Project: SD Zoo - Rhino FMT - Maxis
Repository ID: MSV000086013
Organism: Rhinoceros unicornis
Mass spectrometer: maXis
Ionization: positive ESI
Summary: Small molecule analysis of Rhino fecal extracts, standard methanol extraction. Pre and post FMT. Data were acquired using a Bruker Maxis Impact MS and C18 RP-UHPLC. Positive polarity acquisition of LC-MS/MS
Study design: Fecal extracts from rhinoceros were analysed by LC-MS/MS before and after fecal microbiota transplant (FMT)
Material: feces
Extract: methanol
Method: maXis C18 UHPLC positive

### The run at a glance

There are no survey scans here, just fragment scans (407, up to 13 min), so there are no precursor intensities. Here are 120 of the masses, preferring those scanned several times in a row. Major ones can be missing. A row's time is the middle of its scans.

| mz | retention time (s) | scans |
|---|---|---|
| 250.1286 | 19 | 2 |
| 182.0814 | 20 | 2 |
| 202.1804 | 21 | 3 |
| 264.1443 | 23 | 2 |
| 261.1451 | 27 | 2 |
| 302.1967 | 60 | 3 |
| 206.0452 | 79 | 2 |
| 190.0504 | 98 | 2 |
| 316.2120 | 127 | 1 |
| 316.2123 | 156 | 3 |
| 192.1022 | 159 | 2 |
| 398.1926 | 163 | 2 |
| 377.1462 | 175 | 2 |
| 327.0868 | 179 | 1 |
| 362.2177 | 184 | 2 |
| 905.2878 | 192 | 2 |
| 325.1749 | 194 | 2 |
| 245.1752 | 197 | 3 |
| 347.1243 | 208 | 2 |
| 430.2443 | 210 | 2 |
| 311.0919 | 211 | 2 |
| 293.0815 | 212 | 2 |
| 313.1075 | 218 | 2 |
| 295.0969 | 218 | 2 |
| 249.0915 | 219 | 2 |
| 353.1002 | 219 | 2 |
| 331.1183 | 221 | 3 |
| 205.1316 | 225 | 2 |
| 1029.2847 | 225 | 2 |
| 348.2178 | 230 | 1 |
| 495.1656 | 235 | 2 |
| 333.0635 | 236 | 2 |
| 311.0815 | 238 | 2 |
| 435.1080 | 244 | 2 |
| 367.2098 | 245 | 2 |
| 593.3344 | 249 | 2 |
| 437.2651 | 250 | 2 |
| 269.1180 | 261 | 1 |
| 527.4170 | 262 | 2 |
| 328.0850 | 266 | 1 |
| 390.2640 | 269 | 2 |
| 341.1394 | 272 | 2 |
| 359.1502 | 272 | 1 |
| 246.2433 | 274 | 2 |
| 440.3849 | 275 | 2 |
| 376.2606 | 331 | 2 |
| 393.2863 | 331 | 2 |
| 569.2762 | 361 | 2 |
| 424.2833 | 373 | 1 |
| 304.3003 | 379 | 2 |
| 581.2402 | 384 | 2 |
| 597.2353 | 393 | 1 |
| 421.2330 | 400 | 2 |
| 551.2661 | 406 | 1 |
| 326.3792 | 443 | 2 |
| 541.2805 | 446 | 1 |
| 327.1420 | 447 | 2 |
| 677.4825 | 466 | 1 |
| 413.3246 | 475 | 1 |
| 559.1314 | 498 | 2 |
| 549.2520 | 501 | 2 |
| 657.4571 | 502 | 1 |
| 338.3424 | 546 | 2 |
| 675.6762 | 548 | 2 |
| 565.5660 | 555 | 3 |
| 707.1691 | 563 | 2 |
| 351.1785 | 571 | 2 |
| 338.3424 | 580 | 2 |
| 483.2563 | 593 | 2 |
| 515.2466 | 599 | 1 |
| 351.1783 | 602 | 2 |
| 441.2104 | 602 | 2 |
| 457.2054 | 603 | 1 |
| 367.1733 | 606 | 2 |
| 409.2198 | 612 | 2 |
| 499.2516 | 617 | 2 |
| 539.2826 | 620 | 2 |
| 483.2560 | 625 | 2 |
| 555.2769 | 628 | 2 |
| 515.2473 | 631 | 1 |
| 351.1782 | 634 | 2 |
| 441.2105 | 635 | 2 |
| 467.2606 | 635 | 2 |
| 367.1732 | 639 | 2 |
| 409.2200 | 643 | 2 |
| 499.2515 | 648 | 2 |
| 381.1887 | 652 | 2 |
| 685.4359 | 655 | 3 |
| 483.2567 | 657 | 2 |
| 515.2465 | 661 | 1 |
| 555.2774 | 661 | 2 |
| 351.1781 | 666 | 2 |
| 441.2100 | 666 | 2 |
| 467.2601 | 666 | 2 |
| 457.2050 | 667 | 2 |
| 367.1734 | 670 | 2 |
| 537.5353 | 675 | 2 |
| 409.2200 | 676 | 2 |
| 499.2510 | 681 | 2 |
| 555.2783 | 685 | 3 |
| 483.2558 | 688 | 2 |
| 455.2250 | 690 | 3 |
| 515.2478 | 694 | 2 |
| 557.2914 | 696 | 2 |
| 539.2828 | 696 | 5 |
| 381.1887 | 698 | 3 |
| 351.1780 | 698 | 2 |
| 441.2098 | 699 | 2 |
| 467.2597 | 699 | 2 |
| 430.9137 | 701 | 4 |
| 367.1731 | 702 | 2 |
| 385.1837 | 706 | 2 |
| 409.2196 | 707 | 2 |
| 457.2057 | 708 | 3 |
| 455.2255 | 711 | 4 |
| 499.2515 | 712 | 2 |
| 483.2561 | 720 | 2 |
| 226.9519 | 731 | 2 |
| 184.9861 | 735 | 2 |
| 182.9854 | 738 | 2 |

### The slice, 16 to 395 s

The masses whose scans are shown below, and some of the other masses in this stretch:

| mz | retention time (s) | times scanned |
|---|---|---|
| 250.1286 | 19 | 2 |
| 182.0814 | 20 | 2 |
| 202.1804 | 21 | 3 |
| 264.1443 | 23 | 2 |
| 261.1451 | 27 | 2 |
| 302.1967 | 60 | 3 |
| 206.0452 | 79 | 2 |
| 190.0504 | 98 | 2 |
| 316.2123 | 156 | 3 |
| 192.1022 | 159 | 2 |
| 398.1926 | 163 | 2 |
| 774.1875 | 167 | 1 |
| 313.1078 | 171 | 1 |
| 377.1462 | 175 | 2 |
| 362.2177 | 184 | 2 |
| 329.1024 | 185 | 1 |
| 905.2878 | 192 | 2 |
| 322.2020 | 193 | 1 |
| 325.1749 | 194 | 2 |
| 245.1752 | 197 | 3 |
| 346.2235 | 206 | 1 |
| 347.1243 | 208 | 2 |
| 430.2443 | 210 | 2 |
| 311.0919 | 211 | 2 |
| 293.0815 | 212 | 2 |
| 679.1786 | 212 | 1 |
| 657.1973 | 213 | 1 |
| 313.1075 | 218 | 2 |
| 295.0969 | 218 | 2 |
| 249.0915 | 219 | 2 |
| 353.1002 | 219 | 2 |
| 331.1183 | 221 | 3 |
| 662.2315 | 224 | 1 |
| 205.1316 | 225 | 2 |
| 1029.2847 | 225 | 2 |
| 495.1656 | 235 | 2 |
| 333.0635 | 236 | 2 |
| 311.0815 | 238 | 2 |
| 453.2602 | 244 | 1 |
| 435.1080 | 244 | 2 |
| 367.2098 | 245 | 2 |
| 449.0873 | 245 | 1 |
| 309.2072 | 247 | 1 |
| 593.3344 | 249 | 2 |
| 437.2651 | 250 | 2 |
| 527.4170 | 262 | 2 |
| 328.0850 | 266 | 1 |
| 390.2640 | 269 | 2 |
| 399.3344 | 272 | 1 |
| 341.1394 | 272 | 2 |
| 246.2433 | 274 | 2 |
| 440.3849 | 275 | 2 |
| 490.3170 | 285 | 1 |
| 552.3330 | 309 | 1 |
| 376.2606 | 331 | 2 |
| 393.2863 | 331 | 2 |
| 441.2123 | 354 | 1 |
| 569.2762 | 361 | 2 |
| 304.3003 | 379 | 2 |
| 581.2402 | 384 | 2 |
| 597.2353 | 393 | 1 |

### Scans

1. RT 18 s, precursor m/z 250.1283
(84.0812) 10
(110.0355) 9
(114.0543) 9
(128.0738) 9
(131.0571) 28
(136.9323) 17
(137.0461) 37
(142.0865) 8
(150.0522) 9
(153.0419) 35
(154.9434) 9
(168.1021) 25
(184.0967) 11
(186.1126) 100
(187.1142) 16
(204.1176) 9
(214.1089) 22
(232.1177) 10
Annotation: C10H20NO6+; most likely C10H19NO6 as [M+H]+. No structure assigned. Estimated probability 0.90.
Peak formulas, by exact mass:
m/z 232.1177 C10H18NO5+ (H2O lost)
m/z 214.1089 C10H16NO4+ (2 H2O lost)
m/z 186.1126 C9H16NO3+ (CH2O2 + H2O lost)
m/z 184.0967 C9H14NO3+
m/z 168.1021 C9H14NO2+
m/z 153.0419 C7H7NO3+•
m/z 142.0865 C7H12NO2+ (C3H8O4 lost)
m/z 137.0461 C4H9O5+ (C6H11NO lost)
m/z 114.0543 C5H8NO2+ (C5H12O4 lost)
m/z 84.0812 C5H10N+ (C5H10O6 lost)

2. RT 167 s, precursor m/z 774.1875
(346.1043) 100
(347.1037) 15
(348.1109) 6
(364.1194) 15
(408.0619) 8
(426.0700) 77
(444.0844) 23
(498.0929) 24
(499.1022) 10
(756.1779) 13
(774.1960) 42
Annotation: [M+H]+ of C29H36N5O18P; best candidate, uncertain: CC(OP(=O)(O)OCC(O)C(O)C(O)Cn1c2cc(=O)ccc-2cc2c(O)nc(O)nc21)C(=O)NC(CCC(=O)NC(CCC(=O)O)C(=O)O)C(=O)O. Estimated probability 0.56. Likely class: Carboxylic acids and derivatives.
Chance of each structure for C29H36N5O18P [M+H]+:
CC(OP(=O)(O)OCC(O)C(O)C(O)Cn1c2cc(=O)ccc-2cc2c(O)nc(O)nc21)C(=O)NC(CCC(=O)NC(CCC(=O)O)C(=O)O)C(=O)O, p=56%
something else, p=44%
Peak formulas, by exact mass:
m/z 774.1960 precursor
m/z 756.1779 C29H35N5O17P+ (H2O lost)

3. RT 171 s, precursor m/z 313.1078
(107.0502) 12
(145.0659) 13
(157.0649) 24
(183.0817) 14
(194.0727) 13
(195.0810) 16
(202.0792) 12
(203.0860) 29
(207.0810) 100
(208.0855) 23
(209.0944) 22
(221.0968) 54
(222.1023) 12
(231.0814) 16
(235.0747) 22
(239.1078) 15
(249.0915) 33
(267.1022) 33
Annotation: C18H17O5+; most likely C18H16O5 as [M+H]+. No structure assigned. Estimated probability 0.86.
Peak formulas, by exact mass:
m/z 267.1022 C17H15O3+ (CH2O2 lost)
m/z 249.0915 C17H13O2+ (CH2O2 + H2O lost)
m/z 239.1078 C16H15O2+ (C2H2O3 lost)
m/z 235.0747 C16H11O2+ (C2H6O3 lost)
m/z 231.0814 C17H11O+
m/z 221.0968 C16H13O+ (C2H4O4 lost)
m/z 207.0810 C15H11O+ (C3H6O4 lost)
m/z 203.0860 C16H11+ (C2H6O5 lost)
m/z 202.0792 C16H10+•
m/z 195.0810 C14H11O+ (C4H6O4 lost)
m/z 194.0727 C14H10O+•
m/z 183.0817 C13H11O+ (C5H6O4 lost)
m/z 157.0649 C11H9O+ (C7H8O4 lost)
m/z 145.0659 C10H9O+ (C8H8O4 lost)
m/z 107.0502 C7H7O+

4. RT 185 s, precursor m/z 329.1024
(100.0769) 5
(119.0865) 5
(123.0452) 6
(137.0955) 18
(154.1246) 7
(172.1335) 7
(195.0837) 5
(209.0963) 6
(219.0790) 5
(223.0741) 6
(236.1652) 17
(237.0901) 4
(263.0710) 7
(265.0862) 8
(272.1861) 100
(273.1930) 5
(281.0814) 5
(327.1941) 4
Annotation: Tentative composition C18H17O6+. Some main peaks are unassigned, so the spectrum may be mixed.

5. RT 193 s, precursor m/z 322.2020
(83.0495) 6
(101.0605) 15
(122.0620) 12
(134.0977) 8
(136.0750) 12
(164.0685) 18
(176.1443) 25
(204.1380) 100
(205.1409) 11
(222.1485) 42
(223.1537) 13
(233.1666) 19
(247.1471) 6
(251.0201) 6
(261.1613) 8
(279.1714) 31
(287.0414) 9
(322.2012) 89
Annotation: Tentative composition C18H28NO4+. This scan alone may not settle the call. Estimated probability 0.76.
Peak formulas, by exact mass:
m/z 322.2012 precursor
m/z 222.1485 C13H20NO2+ (C5H8O2 lost)
m/z 204.1380 C13H18NO+ (C5H10O3 lost)
m/z 176.1443 C12H18N+ (C6H10O4 lost)
m/z 134.0977 C9H12N+ (C9H16O4 lost)
m/z 101.0605 C5H9O2+
m/z 83.0495 C5H7O+

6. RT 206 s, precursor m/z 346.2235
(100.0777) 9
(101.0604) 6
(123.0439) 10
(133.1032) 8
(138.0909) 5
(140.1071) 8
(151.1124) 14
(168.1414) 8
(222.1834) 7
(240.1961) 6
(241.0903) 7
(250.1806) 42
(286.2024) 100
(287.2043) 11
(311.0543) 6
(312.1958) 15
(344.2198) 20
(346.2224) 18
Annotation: C17H32NO6+; most likely C17H31NO6 as [M+H]+. No structure assigned. Estimated probability 0.80.
Peak formulas, by exact mass:
m/z 312.1958 C17H28O5+•
m/z 286.2024 C15H28NO4+ (C2H4O2 lost)
m/z 250.1806 C15H24NO2+
m/z 240.1961 C14H26NO2+ (C3H6O4 lost)
m/z 151.1124 C10H15O+ (C7H17NO5 lost)
m/z 140.1071 C8H14NO+
m/z 138.0909 C8H12NO+
m/z 101.0604 C5H9O2+

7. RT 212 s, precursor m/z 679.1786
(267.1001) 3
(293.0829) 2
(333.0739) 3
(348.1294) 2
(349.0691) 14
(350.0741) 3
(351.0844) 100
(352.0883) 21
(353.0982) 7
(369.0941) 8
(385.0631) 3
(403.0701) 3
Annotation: Tentative composition C36H32NaO12+. Estimated probability 0.58.
Peak formulas, by exact mass:
m/z 349.0691 C18H14NaO6+

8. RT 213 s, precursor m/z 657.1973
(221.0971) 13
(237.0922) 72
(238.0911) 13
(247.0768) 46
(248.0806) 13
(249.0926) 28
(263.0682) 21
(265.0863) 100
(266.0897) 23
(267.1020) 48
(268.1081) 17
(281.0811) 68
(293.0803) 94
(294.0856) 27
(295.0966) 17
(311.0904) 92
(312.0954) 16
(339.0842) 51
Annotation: Tentative composition C36H33O12+. Estimated probability 0.78.
Peak formulas, by exact mass:
m/z 295.0966 C18H15O4+
m/z 293.0803 C18H13O4+
m/z 281.0811 C17H13O4+
m/z 267.1020 C17H15O3+
m/z 265.0863 C17H13O3+
m/z 249.0926 C17H13O2+
m/z 247.0768 C17H11O2+
m/z 237.0922 C16H13O2+
m/z 221.0971 C16H13O+

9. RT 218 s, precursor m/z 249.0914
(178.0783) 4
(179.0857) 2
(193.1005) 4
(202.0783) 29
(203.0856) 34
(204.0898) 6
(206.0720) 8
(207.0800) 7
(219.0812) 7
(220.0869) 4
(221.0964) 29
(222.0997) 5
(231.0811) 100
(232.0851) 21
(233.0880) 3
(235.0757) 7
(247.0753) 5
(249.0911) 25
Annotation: C17H13O2+; most likely C17H12O2 as [M+H]+. No structure assigned. Estimated probability 0.86.
Chance of each structure for C17H12O2 [M+H]+:
3,3'-spirobi[indene]-4,4'-diol, Oc1cccc2c1C1(C=C2)C=Cc2cccc(O)c21, p=8%
10,12-dihydrobenzo[b]xanthen-9-one, O=C1C=Cc2cc3c(cc2C1)Cc1ccccc1O3, p=6%
something else, p=86%
Peak formulas, by exact mass:
m/z 249.0911 precursor
m/z 235.0757 C16H11O2+ (CH2 lost)
m/z 231.0811 C17H11O+ (H2O lost)
m/z 221.0964 C16H13O+ (CO lost)
m/z 219.0812 C16H11O+ (CH2O lost)
m/z 207.0800 C15H11O+ (C2H2O lost)
m/z 203.0856 C16H11+ (CH2O2 lost)
m/z 202.0783 C16H10+•

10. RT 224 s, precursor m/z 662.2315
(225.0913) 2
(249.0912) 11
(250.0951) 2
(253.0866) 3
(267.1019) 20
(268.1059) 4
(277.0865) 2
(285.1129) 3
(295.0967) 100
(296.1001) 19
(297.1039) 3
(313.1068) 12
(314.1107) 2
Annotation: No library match. Formula candidates: C28H40NO17+, score 0.46.

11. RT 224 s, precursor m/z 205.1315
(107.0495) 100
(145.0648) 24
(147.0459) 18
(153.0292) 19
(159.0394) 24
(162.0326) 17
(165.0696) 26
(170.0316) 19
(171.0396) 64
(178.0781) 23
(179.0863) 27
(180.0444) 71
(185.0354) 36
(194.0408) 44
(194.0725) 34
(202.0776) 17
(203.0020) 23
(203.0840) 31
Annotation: Tentative composition C10H18N2NaO+. Another ion of the same compound would help confirm this. Some main peaks are unassigned, so the spectrum may be mixed.

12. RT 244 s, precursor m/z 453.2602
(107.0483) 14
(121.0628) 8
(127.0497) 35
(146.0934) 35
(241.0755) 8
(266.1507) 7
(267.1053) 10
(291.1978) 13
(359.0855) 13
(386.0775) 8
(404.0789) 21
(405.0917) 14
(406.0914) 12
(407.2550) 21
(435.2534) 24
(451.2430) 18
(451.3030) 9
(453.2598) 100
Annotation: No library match. Formula candidates: C23H37N2O7+, score 0.72. If right, neutral C23H36N2O7, [M+H]+. Under C23H37N2O7+: peaks explained: 435.2534 C23H35N2O6+, 407.2550 C22H35N2O5+, 291.1978 C18H27O3+, 241.0755 C17H9N2+, 127.0497 C5H7N2O2+. Precursor loses H2O to 435.2534, CH2O2 to 407.2550.

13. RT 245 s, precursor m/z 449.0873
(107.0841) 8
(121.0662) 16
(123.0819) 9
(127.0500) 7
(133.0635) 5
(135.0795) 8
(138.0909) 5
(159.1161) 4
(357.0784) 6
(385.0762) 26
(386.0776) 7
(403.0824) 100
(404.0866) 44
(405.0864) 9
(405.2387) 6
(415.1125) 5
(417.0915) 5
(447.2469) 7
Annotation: Tentative composition C24H17O9+. This scan alone may not settle the call. Estimated probability 0.86.
Peak formulas, by exact mass:
m/z 403.0824 C23H15O7+ (CH2O2 lost)
m/z 357.0784 C22H13O5+ (C2H4O4 lost)
m/z 121.0662 C8H9O+

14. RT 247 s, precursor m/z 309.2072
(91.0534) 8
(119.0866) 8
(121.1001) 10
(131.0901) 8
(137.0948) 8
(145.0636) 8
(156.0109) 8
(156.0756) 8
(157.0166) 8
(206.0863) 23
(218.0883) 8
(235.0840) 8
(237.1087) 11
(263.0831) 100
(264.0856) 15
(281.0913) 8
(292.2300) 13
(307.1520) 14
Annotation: Tentative composition C18H29O4+. This scan alone may not settle the call. Some main peaks are unassigned, so the spectrum may be mixed.

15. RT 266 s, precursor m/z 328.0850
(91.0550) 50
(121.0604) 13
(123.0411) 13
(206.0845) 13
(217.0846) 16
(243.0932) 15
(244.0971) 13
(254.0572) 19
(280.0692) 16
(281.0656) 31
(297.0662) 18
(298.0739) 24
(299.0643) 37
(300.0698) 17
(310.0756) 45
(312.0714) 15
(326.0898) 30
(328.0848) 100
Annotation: Composition C17H15ClN3O2+; not identified further. This scan alone may not settle the call.

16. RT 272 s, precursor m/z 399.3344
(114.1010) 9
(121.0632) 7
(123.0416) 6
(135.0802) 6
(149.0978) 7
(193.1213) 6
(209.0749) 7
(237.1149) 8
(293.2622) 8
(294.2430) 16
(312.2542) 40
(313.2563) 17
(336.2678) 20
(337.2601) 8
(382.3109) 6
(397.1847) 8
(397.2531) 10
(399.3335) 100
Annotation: Tentative composition C21H43N4O3+. This scan alone may not settle the call.

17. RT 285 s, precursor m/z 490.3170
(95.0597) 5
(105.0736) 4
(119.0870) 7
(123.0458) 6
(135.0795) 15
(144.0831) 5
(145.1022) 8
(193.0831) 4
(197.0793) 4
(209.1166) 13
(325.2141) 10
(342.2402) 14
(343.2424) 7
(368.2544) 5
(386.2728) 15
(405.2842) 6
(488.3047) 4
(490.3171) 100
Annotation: Tentative composition C28H44NO6+. This scan alone may not settle the call.

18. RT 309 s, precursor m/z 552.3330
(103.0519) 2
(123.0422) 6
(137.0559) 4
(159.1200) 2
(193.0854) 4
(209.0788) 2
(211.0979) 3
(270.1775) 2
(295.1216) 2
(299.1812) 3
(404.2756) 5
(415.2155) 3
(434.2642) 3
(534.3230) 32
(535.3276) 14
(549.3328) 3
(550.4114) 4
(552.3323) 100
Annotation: Tentative composition C33H46NO6+. This scan alone may not settle the call. Estimated probability 0.81.
Peak formulas, by exact mass:
m/z 552.3323 precursor
m/z 534.3230 C33H44NO5+ (H2O lost)
m/z 415.2155 C24H31O6+ (C9H15N lost)
m/z 404.2756 C28H36O2+•
m/z 299.1812 C23H23+
m/z 211.0979 C11H15O4+
m/z 193.0854 C11H13O3+

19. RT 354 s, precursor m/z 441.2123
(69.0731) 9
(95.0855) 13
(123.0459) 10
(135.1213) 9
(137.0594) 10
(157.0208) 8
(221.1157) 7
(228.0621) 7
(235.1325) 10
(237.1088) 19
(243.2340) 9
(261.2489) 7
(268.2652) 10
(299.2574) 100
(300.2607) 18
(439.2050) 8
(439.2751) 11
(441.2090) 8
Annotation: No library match. No formula scored well. Fragments with one fitting formula: 95.0855 C7H11+.

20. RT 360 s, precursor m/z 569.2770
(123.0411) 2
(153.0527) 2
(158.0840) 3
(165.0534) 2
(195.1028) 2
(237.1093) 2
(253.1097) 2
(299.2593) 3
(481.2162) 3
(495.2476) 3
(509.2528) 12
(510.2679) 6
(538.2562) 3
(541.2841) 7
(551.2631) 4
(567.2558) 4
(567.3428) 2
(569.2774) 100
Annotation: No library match. No formula scored well. Precursor loses CO to 541.2841.

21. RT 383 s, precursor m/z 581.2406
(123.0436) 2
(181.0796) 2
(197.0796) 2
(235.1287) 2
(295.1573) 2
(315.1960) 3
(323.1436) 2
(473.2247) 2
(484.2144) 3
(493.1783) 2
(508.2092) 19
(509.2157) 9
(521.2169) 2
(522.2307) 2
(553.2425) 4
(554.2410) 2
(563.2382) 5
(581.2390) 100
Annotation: Tentative composition C33H33N4O6+. Estimated probability 0.79. Likely class: Tetrapyrroles and derivatives.
Chance of each structure for C33H32N4O6 [M+H]+:
CCC1=C(C)c2cc3nc(cc4[nH]c(c5c6[nH]c(cc1n2)c(C)c6C(=O)OC5=O)C(CCC(=O)O)C4C)C(C)=C3C(C)=O, p=18%
CCC1=C(C)c2cc3nc(cc4[nH]c(c5c6[nH]c(cc1n2)c(C)c6OC(=O)C5=O)C(CCC(=O)O)C4C)C(C)=C3C1CO1 (in silico), p=9%
something else, p=73%
Peak formulas, by exact mass:
m/z 581.2390 precursor
m/z 521.2169 C31H29N4O4+ (C2H4O2 lost)
m/z 508.2092 C30H28N4O4+•
m/z 493.1783 C30H25N2O5+ (C3H8N2O lost)
m/z 484.2144 C30H30NO5+ (C3H3N3O lost)
m/z 473.2247 C32H29N2O2+ (CH4N2O4 lost)
m/z 323.1436 C24H19O+
m/z 235.1287 C9H19N2O5+
m/z 197.0796 C8H11N3O3+•

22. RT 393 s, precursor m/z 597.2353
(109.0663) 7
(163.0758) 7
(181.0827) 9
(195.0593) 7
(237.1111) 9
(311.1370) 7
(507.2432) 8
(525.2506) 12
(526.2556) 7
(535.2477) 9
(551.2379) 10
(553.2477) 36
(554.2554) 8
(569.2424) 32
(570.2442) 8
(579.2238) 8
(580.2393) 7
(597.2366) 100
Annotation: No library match. No formula scored well. Precursor loses H2O to 579.2238, CO to 569.2424, CO2 to 553.2477. Fragments with one fitting formula: 109.0663 C7H9O+.

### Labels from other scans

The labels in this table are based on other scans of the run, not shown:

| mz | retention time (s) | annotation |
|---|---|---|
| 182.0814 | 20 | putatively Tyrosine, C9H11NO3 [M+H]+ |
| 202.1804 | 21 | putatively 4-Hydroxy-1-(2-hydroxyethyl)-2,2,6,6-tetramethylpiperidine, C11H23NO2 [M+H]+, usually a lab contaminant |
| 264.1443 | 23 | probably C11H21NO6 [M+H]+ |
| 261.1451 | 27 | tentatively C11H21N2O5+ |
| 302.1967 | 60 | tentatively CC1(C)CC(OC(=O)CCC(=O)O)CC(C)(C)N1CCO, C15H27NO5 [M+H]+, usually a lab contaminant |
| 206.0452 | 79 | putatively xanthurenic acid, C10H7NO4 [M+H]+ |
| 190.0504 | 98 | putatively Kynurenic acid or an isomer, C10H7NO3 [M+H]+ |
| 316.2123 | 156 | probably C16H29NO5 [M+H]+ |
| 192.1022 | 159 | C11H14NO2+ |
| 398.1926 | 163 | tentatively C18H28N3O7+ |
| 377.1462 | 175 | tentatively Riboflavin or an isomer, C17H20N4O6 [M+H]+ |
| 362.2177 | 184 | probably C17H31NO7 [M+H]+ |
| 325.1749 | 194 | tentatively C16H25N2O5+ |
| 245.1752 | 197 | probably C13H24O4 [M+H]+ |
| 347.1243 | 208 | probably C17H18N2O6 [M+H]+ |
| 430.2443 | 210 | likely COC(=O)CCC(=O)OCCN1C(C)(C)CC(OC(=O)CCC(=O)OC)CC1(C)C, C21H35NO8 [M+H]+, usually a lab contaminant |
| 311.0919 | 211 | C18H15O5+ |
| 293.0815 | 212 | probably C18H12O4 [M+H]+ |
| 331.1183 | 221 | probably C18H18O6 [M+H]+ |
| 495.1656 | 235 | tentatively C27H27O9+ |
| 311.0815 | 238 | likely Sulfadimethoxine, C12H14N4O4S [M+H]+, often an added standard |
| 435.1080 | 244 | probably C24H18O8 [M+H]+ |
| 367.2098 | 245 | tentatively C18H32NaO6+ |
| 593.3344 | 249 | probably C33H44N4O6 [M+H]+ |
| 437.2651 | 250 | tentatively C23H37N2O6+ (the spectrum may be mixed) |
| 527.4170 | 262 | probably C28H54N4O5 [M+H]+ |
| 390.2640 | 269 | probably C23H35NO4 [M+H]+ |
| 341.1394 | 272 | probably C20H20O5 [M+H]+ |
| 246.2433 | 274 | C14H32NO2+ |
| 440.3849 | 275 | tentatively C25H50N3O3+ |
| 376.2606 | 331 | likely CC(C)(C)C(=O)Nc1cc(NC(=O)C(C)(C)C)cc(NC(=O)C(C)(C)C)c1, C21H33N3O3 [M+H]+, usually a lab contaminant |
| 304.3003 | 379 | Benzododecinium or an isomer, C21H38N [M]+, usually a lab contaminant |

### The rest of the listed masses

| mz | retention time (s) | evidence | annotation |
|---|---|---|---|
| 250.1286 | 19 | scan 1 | probably C10H19NO6 [M+H]+ |
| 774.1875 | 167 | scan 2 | tentatively CC(OP(=O)(O)OCC(O)C(O)C(O)Cn1c2cc(=O)ccc-2cc2c(O)nc(O)nc21)C(=O)NC(CCC(=O)NC(CCC(=O)O)C(=O)O)C(=O)O, C29H36N5O18P [M+H]+ |
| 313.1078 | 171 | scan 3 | probably C18H16O5 [M+H]+ |
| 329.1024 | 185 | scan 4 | tentatively C18H17O6+ (the spectrum may be mixed) |
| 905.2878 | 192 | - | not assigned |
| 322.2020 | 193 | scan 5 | tentatively C18H28NO4+ |
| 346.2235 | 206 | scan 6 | probably C17H31NO6 [M+H]+ |
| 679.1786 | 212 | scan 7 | tentatively C36H32NaO12+ |
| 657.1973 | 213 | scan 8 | tentatively C36H33O12+ |
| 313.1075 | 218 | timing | probably [M+H-H2O]+ of the molecule that gives 331.1183 (C18H18O6) |
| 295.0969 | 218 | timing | probably [M+H-2H2O]+ of the molecule that gives 331.1183 (C18H18O6) |
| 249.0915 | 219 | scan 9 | probably C17H12O2 [M+H]+ |
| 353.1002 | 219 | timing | probably [M+Na]+ of the molecule that gives 331.1183 (C18H18O6) |
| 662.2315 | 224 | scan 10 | not assigned |
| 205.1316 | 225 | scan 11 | tentatively C10H18N2NaO+ (the spectrum may be mixed) |
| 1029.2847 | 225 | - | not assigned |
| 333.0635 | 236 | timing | probably [M+Na]+ of the molecule that gives 311.0815 (likely Sulfadimethoxine), often an added standard |
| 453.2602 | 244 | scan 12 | not assigned |
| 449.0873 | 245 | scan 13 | tentatively C24H17O9+ |
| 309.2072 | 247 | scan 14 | tentatively C18H29O4+ (the spectrum may be mixed) |
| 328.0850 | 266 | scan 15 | probably C17H15ClN3O2+ |
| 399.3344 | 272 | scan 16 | tentatively C21H43N4O3+ |
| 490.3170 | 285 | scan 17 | tentatively C28H44NO6+ |
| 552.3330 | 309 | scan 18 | tentatively C33H46NO6+ |
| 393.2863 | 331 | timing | probably [M+NH4]+ of the molecule that gives 376.2606 (C21H33N3O3), usually a lab contaminant |
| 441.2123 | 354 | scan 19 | not assigned |
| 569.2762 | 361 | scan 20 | not assigned |
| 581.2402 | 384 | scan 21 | tentatively C33H33N4O6+ |
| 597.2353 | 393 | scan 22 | not assigned |

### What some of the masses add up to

- At 221 s, 4 masses probably come from one molecule, C18H18O6: 331.1183 [M+H]+, 353.1002 [M+Na]+, 313.1075 [M+H-H2O]+ and 295.0969 [M+H-2H2O]+.
- At 238 s, 2 masses probably come from one molecule, likely Sulfadimethoxine (C12H14N4O4S), often an added standard: 311.0815 [M+H]+ and 333.0635 [M+Na]+.
- At 331 s, 2 masses probably come from one molecule, likely CC(C)(C)C(=O)Nc1cc(NC(=O)C(C)(C)C)cc(NC(=O)C(C)(C)C)c1 (C21H33N3O3), usually a lab contaminant: 376.2606 [M+H]+ and 393.2863 [M+NH4]+.